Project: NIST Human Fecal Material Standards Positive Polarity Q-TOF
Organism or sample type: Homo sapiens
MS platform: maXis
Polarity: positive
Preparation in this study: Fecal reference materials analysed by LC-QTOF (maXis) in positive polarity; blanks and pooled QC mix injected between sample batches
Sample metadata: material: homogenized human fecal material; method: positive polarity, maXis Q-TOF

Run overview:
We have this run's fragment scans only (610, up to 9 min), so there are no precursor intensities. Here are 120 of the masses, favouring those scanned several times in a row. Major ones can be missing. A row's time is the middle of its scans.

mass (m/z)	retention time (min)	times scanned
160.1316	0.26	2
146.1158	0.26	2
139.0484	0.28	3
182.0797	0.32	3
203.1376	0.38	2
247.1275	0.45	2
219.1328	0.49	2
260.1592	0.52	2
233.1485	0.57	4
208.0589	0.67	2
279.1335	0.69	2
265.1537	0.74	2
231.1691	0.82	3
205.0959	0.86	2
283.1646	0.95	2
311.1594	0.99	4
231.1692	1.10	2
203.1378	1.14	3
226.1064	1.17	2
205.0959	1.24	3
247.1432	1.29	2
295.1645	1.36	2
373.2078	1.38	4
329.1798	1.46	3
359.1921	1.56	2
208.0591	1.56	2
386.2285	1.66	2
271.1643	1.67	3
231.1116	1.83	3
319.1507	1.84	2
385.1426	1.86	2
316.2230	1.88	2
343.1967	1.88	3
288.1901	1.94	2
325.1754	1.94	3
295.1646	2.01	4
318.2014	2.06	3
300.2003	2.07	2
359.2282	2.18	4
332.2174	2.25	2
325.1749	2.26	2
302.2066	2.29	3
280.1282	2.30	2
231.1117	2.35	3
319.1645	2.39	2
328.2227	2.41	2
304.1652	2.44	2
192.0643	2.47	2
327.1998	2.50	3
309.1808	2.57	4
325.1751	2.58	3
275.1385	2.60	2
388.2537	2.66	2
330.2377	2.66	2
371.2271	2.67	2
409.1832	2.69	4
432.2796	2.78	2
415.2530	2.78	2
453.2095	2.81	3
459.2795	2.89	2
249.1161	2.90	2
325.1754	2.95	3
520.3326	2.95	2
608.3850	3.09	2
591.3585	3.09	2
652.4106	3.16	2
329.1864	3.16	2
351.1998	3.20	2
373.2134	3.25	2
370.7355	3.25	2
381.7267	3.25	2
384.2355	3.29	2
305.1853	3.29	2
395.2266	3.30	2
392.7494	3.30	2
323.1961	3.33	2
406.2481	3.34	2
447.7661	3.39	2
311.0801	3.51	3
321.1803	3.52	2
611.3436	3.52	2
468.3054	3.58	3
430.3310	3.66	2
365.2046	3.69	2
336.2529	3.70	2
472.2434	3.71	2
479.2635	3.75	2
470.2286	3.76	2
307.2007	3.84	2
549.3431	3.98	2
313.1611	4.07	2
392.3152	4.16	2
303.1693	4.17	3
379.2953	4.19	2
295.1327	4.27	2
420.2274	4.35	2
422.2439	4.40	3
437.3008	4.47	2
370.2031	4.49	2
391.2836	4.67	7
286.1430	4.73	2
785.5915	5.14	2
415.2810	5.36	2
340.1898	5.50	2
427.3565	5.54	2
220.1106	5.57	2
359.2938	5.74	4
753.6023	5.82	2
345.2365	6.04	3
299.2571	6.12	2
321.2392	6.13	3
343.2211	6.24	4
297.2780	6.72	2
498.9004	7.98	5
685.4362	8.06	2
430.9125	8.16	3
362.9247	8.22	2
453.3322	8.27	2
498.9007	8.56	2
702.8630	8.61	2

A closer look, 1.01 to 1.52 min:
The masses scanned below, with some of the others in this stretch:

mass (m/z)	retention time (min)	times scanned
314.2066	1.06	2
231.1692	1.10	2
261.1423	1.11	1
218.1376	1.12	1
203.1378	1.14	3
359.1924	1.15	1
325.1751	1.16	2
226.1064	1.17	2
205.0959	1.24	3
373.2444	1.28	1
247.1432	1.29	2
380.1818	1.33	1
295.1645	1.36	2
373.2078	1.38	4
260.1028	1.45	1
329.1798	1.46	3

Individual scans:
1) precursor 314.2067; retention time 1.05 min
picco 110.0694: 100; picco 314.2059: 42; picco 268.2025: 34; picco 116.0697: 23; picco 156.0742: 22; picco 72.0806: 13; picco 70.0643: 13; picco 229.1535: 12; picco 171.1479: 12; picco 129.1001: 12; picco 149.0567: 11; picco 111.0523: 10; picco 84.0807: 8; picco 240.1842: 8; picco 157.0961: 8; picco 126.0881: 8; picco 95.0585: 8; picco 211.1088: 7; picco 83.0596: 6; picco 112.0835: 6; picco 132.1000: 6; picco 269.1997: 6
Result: The ion is C15H28N3O4+. Estimated probability 0.99. Class: Carboxylic acids and derivatives.
Annotated peaks: 70.0643: C4H8N+; 72.0806: C4H10N+; 83.0596: C4H7N2+; 84.0807: C5H10N+; 95.0585: C5H7N2+; 110.0694: C5H8N3+; 116.0697: C5H10NO2+ (loss of C10H18N2O2); 129.1001: C6H13N2O+ (loss of C9H15NO3); 132.1000: C6H14NO2+ (loss of C9H14N2O2); 149.0567: C7H7N3O+•; 156.0742: C6H10N3O2+ (loss of C9H18O2); 157.0961: C7H13N2O2+ (loss of C8H15NO2); 171.1479: C9H19N2O+ (loss of C6H9NO3); 229.1535: C11H21N2O3+ (loss of C4H7NO); 314.2059: C15H28N3O4+ (precursor)

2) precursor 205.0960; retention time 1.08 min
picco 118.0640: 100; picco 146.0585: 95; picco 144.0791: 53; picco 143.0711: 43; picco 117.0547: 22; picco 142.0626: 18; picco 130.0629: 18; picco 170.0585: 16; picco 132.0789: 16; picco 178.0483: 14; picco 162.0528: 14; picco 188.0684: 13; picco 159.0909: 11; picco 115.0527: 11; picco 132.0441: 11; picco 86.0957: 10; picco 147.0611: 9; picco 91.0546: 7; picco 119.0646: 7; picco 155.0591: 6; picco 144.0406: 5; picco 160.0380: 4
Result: Neutral formula C11H12N2O2 ([M+H]+); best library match Tryptophan, SMILES C(=O)(O)C(N)Cc1c[nH]c2ccccc12. Stereochemistry is not determined. Belongs to Organoheterocyclic compounds / Indoles and derivatives.
Annotated peaks: 115.0527: C9H7+ (loss of C2H6N2O2); 118.0640: C8H8N+ (loss of C3H5NO2); 130.0629: C9H8N+ indolylmethyl (quinolinium); 132.0789: C9H10N+ (loss of C2H3NO2); 142.0626: C10H8N+ (loss of CH5NO2); 143.0711: C10H9N+•; 144.0791: C10H10N+ (loss of CH3NO2); 146.0585: C9H8NO+ (loss of C2H5NO); 159.0909: C10H11N2+ tryptophan immonium; 170.0585: C11H8NO+ (loss of H2O + NH3); 188.0684: C11H10NO2+ (loss of NH3)

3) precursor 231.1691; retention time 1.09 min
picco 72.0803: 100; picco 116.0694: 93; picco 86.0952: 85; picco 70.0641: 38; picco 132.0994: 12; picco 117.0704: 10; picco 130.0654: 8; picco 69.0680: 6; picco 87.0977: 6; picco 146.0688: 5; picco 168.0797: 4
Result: Likely formula C11H22N2O3 ([M+H]+, ion C11H23N2O3+). Estimated probability 0.98. Class: Carboxylic acids and derivatives.
Annotated peaks: 69.0680: C5H9+ (loss of C6H14N2O3); 70.0641: C4H8N+ (loss of C7H15NO3); 72.0803: C4H10N+ (loss of C7H13NO3); 86.0952: C5H12N+ (loss of C6H11NO3); 116.0694: C5H10NO2+ (loss of C6H13NO); 132.0994: C6H14NO2+ (loss of C5H9NO)

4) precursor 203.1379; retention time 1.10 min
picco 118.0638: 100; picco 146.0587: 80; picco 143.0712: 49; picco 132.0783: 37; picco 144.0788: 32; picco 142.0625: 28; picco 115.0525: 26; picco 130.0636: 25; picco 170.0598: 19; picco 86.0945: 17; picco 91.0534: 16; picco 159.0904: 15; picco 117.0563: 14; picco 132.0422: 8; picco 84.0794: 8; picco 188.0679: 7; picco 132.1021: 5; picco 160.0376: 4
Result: [M+H]+ of C9H18N2O3; a weak lead is Ala-Leu, CC(C)CC(NC(=O)C(C)N)C(=O)O or something close to it.

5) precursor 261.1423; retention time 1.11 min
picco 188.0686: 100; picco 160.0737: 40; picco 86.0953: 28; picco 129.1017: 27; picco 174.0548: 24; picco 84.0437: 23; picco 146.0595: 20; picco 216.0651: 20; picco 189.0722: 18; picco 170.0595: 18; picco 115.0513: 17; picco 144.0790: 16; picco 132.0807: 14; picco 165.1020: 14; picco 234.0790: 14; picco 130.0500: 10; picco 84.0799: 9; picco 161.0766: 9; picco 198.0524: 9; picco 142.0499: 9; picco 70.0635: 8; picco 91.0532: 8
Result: Tentative composition C11H21N2O5+. A better scan would help confirm this.

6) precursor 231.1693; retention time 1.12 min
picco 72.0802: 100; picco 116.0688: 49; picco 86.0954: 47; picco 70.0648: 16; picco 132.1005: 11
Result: Likely formula C11H22N2O3 ([M+H]+, ion C11H23N2O3+). Estimated probability 0.99. Class: Carboxylic acids and derivatives.
Annotated peaks: 70.0648: C4H8N+ (loss of C7H15NO3); 72.0802: C4H10N+ (loss of C7H13NO3); 86.0954: C5H12N+ (loss of C6H11NO3); 116.0688: C5H10NO2+ (loss of C6H13NO); 132.1005: C6H14NO2+ (loss of C5H9NO)

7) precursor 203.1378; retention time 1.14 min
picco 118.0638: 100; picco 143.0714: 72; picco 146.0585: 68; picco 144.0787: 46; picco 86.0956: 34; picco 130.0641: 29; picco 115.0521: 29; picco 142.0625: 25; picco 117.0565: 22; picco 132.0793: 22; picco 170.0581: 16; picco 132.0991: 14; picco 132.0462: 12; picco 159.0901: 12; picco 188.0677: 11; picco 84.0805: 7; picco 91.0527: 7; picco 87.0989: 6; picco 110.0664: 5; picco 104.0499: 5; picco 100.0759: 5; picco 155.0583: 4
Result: [M+H]+ of C9H18N2O3; a weak lead is Ala-Leu, CC(C)CC(NC(=O)C(C)N)C(=O)O or something close to it.

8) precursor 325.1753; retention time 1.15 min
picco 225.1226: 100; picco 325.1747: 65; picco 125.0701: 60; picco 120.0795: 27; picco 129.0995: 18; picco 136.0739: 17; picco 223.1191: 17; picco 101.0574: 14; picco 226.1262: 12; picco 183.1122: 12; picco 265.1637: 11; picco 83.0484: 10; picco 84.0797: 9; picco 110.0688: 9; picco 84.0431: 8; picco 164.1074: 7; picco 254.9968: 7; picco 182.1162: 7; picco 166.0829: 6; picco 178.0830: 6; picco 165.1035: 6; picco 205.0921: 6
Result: By mass alone: 120.0795 C8H10N+, 84.0797 C5H10N+, 84.0431 C4H6NO+. No formula scored well. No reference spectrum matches.

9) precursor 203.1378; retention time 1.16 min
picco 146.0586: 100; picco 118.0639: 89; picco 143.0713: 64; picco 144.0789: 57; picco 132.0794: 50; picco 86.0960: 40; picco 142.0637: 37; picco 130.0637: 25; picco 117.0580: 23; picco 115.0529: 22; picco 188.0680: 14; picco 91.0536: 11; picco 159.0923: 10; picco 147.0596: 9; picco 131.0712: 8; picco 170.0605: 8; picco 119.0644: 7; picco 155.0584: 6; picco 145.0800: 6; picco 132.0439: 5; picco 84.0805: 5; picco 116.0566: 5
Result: The ion is C9H19N2O3+.

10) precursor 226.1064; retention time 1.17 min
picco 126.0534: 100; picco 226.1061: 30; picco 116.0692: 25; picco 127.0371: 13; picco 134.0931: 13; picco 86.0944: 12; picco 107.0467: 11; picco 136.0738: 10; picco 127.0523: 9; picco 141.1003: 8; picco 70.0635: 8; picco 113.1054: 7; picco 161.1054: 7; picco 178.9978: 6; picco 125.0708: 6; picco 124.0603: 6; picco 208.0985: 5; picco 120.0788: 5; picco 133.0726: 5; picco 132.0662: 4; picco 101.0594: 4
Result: Likely formula C11H15NO4 ([M+H]+, ion C11H16NO4+). Estimated probability 0.81.
Annotated peaks: 70.0635: C4H8N+ (loss of C7H8O4); 86.0944: C5H12N+ (loss of C6H4O4); 101.0594: C5H9O2+ (loss of C6H7NO2); 107.0467: C7H7O+ (loss of C4H9NO3); 116.0692: C5H10NO2+ (loss of C6H6O2); 120.0788: C8H10N+ (loss of C3H6O4); 124.0603: C3H10NO4+ (loss of C8H6); 126.0534: C6H8NO2+ (loss of C5H8O2); 127.0371: C6H7O3+ (loss of C5H9NO); 127.0523: C10H7+; 136.0738: C8H10NO+ (loss of C3H6O3); 226.1061: C11H16NO4+ (precursor)

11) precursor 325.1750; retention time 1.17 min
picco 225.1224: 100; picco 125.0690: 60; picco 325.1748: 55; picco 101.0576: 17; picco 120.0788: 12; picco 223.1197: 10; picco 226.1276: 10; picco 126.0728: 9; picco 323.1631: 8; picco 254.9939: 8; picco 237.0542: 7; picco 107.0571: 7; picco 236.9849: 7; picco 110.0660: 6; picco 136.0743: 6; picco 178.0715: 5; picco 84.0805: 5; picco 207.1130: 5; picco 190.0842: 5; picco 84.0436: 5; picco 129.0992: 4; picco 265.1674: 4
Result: Formula candidates: C16H25N2O5+ 0.78. The first would be C16H24N2O5 as [M+H]+. If C16H25N2O5+: fragment formulas: 225.1224 C11H17N2O3+, 223.1197 C15H15N2+, 190.0842 C11H12NO2+, 136.0743 C8H10NO+, 125.0690 C6H9N2O+, 120.0788 C8H10N+, 101.0576 C5H9O2+, 84.0805 C5H10N+, 84.0436 C4H6NO+. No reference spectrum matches.

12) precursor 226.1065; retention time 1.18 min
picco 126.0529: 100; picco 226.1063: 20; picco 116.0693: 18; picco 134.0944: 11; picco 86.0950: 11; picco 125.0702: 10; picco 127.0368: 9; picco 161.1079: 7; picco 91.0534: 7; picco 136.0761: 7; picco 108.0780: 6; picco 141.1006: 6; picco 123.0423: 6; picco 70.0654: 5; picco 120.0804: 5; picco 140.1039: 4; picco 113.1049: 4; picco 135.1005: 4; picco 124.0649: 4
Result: Likely formula C11H15NO4 ([M+H]+, ion C11H16NO4+). Estimated probability 0.78.
Annotated peaks: 70.0654: C4H8N+ (loss of C7H8O4); 86.0950: C5H12N+ (loss of C6H4O4); 91.0534: C7H7+ (loss of C4H9NO4); 116.0693: C5H10NO2+ (loss of C6H6O2); 120.0804: C8H10N+ (loss of C3H6O4); 123.0423: C7H7O2+ (loss of C4H9NO2); 126.0529: C6H8NO2+ (loss of C5H8O2); 127.0368: C6H7O3+ (loss of C5H9NO); 134.0944: C9H12N+ (loss of C2H4O4); 226.1063: C11H16NO4+ (precursor)

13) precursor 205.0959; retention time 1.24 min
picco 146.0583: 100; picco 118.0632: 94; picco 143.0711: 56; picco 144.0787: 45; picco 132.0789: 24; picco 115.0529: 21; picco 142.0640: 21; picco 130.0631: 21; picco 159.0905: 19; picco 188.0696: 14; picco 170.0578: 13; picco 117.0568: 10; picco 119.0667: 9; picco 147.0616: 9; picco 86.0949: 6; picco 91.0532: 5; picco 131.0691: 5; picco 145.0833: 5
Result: Putatively Tryptophan (C11H12N2O2, [M+H]+): NC(Cc1c[nH]c2ccccc12)C(=O)O. Class: Organoheterocyclic compounds / Indoles and derivatives.
Annotated peaks: 91.0532: C7H7+ (loss of C4H6N2O2); 115.0529: C9H7+ (loss of C2H6N2O2); 117.0568: C8H7N+•; 118.0632: C8H8N+ (loss of C3H5NO2); 130.0631: C9H8N+ indolylmethyl (quinolinium); 132.0789: C9H10N+ (loss of C2H3NO2); 142.0640: C10H8N+ (loss of CH5NO2); 143.0711: C10H9N+•; 144.0787: C10H10N+ (loss of CH3NO2); 146.0583: C9H8NO+ (loss of C2H5NO); 159.0905: C10H11N2+ tryptophan immonium; 170.0578: C11H8NO+ (loss of H2O + NH3); 188.0696: C11H10NO2+ (loss of NH3)

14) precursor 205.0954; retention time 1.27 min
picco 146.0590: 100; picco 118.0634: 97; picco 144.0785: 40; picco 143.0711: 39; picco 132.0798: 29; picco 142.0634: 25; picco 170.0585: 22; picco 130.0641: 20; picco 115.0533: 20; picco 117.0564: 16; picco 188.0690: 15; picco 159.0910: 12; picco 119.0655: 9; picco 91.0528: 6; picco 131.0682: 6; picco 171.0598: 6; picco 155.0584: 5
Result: [M+H]+ of Tryptophan (C11H12N2O2); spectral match. NC(Cc1c[nH]c2ccccc12)C(=O)O. Belongs to Indoles and derivatives.
Annotated peaks: 91.0528: C7H7+ (loss of C4H6N2O2); 115.0533: C9H7+ (loss of C2H6N2O2); 117.0564: C8H7N+•; 118.0634: C8H8N+ (loss of C3H5NO2); 130.0641: C9H8N+ indolylmethyl (quinolinium); 132.0798: C9H10N+ (loss of C2H3NO2); 142.0634: C10H8N+ (loss of CH5NO2); 143.0711: C10H9N+•; 144.0785: C10H10N+ (loss of CH3NO2); 146.0590: C9H8NO+ (loss of C2H5NO); 159.0910: C10H11N2+ tryptophan immonium; 170.0585: C11H8NO+ (loss of H2O + NH3); 188.0690: C11H10NO2+ (loss of NH3)

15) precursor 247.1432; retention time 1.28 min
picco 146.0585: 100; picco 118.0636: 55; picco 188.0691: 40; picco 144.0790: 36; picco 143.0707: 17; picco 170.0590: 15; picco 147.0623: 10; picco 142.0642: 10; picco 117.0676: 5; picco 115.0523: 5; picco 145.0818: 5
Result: The ion is C14H19N2O2+. Estimated probability 1.00. Class: Carboxylic acids and derivatives.
Annotated peaks: 115.0523: C9H7+ (loss of C5H12N2O2); 117.0676: C9H9+ (loss of C5H10N2O2); 118.0636: C8H8N+ (loss of C6H11NO2); 142.0642: C10H8N+ (loss of C4H11NO2); 143.0707: C10H9N+•; 144.0790: C10H10N+ (loss of C4H9NO2); 146.0585: C9H8NO+ (loss of C5H11NO); 170.0590: C11H8NO+; 188.0691: C11H10NO2+ (loss of C3H9N)

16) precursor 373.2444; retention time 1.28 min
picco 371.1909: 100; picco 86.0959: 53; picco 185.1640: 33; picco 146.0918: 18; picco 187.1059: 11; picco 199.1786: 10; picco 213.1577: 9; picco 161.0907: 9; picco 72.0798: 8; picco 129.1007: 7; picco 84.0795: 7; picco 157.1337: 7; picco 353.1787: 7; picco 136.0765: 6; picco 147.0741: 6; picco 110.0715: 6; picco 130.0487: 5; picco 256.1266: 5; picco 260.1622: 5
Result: Tentative composition C17H33N4O5+. Estimated probability 0.69.
Annotated peaks: 72.0798: C4H10N+; 84.0795: C5H10N+; 86.0959: C5H12N+; 129.1007: C6H13N2O+; 130.0487: C5H8NO3+; 146.0918: C5H12N3O2+; 147.0741: C5H11N2O3+; 161.0907: C6H13N2O3+; 185.1640: C10H21N2O+ (loss of C7H12N2O4); 187.1059: C8H15N2O3+ (loss of C9H18N2O2); 199.1786: C11H23N2O+ (loss of C6H10N2O4); 213.1577: C11H21N2O2+ (loss of C6H12N2O3); 256.1266: C11H18N3O4+ (loss of C6H15NO); 260.1622: C16H22NO2+

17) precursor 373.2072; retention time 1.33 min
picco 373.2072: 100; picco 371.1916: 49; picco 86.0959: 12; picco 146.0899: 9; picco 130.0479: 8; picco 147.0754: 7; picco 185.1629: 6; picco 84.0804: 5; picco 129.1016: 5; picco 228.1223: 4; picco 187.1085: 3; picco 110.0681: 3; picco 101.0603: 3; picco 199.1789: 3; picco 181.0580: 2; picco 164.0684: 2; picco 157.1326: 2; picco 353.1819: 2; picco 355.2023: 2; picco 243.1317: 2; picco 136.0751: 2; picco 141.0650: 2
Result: Likely formula C16H28N4O6 ([M+H]+, ion C16H29N4O6+).

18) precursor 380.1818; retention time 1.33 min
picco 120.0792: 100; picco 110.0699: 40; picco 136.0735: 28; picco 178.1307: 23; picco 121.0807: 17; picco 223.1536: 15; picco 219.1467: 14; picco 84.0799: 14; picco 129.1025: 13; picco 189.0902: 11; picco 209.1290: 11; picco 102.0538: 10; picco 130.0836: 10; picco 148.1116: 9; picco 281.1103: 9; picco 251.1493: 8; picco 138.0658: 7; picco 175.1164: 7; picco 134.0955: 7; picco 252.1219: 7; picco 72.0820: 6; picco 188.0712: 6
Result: Likely formula C18H25N3O6 ([M+H]+, ion C18H26N3O6+). Estimated probability 0.75.
Annotated peaks: 84.0799: C5H10N+; 102.0538: C4H8NO2+; 110.0699: C5H8N3+; 120.0792: C8H10N+; 134.0955: C9H12N+; 136.0735: C8H10NO+; 148.1116: C10H14N+; 178.1307: C10H16N3+; 189.0902: C12H13O2+ (loss of C6H13N3O4); 209.1290: C16H17+ (loss of C2H9N3O6); 219.1467: C13H19N2O+ (loss of C5H7NO5); 223.1536: C13H21NO2+•; 252.1219: C13H18NO4+ (loss of C5H8N2O2); 281.1103: C13H17N2O5+ (loss of C5H9NO)
Structure candidates for C18H25N3O6 [M+H]+, most likely first: Val-Phe-Asp, CC(C)C(N)C(=O)NC(Cc1ccccc1)C(=O)NC(CC(=O)O)C(=O)O, p=0.14; not listed, p=0.86

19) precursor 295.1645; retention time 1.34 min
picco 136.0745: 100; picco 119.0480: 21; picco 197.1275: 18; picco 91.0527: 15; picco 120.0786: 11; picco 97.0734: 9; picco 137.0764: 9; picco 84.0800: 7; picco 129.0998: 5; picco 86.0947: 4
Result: Likely H-Tyr-Leu-OH, CC(C)CC(NC(=O)C(N)Cc1ccc(O)cc1)C(=O)O or a close isomer (C15H22N2O4, [M+H]+). Estimated probability 0.87. Class: Carboxylic acids and derivatives.
Annotated peaks: 84.0800: C5H10N+; 86.0947: C5H12N+; 91.0527: C7H7+; 119.0480: C8H7O+ (loss of C7H16N2O3); 120.0786: C8H10N+ (loss of C7H13NO4); 129.0998: C6H13N2O+ (loss of C9H10O3); 136.0745: C8H10NO+ (loss of C7H13NO3); 197.1275: C10H17N2O2+ (loss of C5H6O2)

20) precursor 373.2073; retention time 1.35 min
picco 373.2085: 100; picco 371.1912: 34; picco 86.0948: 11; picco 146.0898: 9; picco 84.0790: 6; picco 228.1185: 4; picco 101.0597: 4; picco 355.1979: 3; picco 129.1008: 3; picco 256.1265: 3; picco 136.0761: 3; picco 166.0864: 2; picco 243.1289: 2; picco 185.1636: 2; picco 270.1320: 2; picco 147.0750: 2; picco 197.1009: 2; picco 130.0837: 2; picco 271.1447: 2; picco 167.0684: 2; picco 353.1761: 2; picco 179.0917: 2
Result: By mass alone: 146.0898 C5H12N3O2+, 101.0597 C5H9O2+, 86.0948 C5H12N+, 84.0790 C5H10N+. Formula candidates: C16H29N4O6+ 0.28. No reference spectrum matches.

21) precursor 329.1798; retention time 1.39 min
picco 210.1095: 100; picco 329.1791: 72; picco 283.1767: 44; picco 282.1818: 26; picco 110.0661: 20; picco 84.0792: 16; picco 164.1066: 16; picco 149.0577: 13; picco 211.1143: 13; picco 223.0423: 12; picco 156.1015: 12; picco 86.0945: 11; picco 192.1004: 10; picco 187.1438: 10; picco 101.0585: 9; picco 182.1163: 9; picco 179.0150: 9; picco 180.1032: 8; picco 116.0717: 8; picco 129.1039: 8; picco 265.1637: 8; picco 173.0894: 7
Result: By mass alone: 164.1066 C10H14NO+, 156.1015 C8H14NO2+, 86.0945 C5H12N+, 84.0792 C5H10N+. No formula scored well. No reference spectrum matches.

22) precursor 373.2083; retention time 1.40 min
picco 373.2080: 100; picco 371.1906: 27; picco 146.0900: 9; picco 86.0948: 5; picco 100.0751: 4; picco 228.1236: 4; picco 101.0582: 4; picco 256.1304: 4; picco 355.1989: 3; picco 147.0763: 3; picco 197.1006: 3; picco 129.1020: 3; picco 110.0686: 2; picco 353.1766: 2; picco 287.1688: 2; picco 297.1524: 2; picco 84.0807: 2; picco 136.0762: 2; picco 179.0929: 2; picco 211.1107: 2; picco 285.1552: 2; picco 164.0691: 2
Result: By mass alone: 146.0900 C5H12N3O2+, 129.1020 C6H13N2O+, 86.0948 C5H12N+, 84.0807 C5H10N+. Formula candidates: C16H29N4O6+ 0.12. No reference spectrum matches.

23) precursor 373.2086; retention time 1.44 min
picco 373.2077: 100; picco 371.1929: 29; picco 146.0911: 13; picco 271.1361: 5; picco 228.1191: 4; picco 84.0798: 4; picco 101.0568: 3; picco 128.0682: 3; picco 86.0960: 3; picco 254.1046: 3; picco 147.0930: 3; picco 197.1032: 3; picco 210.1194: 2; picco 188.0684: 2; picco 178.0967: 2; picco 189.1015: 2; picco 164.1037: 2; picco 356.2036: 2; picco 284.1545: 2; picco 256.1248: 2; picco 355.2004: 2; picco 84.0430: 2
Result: By mass alone: 86.0960 C5H12N+, 84.0798 C5H10N+. Formula candidates: C14H34N2O7P+ 0.36. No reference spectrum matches.

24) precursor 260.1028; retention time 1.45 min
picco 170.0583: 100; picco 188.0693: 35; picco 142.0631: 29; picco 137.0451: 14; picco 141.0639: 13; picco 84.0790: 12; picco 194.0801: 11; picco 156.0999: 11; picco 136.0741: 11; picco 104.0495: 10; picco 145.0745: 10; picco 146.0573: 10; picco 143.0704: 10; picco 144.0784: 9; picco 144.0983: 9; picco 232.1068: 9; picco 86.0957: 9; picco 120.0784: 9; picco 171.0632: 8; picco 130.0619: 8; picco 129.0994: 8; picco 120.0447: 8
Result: Likely formula C13H13N3O3 ([M+H]+, ion C13H14N3O3+). A better scan would help confirm this. Estimated probability 0.78.
Annotated peaks: 84.0790: C5H10N+ (loss of C8H4N2O3); 104.0495: C7H6N+ (loss of C6H8N2O3); 120.0784: C8H10N+ (loss of C5H4N2O3); 136.0741: C8H10NO+ (loss of C5H4N2O2); 137.0451: C7H7NO2+•; 141.0639: C6H9N2O2+ (loss of C7H5NO); 142.0631: C10H8N+ (loss of C3H6N2O3); 144.0784: C10H10N+ (loss of C3H4N2O3); 145.0745: C9H9N2+ (loss of C4H5NO3); 146.0573: C9H8NO+ (loss of C4H6N2O2); 170.0583: C11H8NO+ (loss of C2H6N2O2); 188.0693: C11H10NO2+ (loss of C2H4N2O); 194.0801: C10H12NO3+ (loss of C3H2N2); 232.1068: C12H14N3O2+ (loss of CO)

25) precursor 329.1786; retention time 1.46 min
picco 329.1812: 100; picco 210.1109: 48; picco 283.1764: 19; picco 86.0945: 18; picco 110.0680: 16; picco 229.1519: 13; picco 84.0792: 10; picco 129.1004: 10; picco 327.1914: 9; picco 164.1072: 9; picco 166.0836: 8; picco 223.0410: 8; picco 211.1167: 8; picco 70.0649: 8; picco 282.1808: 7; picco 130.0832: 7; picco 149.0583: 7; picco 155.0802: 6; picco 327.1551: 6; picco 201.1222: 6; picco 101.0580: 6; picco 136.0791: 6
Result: By mass alone: 86.0945 C5H12N+, 84.0792 C5H10N+, 70.0649 C4H8N+. No formula scored well. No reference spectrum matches.

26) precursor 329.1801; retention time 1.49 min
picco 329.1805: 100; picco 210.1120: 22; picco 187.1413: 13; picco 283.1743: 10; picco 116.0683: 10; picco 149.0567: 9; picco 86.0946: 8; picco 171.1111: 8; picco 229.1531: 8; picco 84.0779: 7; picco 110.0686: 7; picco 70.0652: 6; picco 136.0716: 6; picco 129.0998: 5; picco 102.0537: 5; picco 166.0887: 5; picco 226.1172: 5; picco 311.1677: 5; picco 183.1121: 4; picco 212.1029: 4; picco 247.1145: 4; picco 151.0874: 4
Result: Mass differences fit H2O to 311.1677, CH2O2 to 283.1743. By mass alone: 116.0683 C5H10NO2+, 102.0537 C4H8NO2+, 86.0946 C5H12N+, 70.0652 C4H8N+. Formula candidates: C14H25N4O5+ 0.14. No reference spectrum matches.

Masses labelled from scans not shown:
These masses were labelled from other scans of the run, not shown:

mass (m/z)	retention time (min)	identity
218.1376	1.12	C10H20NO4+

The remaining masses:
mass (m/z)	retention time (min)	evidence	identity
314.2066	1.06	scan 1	C15H28N3O4+
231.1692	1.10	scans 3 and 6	probably C11H22N2O3 [M+H]+
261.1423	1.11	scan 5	tentatively C11H21N2O5+
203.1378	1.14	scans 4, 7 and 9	tentatively Ala-Leu or an isomer, C9H18N2O3 [M+H]+
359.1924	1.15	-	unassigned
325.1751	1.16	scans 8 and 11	unassigned
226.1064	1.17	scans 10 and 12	probably C11H15NO4 [M+H]+
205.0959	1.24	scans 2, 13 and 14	putatively Tryptophan, C11H12N2O2 [M+H]+
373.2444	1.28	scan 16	tentatively C17H33N4O5+
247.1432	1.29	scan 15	C14H19N2O2+
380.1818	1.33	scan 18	probably C18H25N3O6 [M+H]+
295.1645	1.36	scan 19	likely H-Tyr-Leu-OH or an isomer, C15H22N2O4 [M+H]+
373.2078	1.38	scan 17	probably C16H28N4O6 [M+H]+
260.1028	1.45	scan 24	probably C13H13N3O3 [M+H]+
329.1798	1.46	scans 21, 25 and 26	unassigned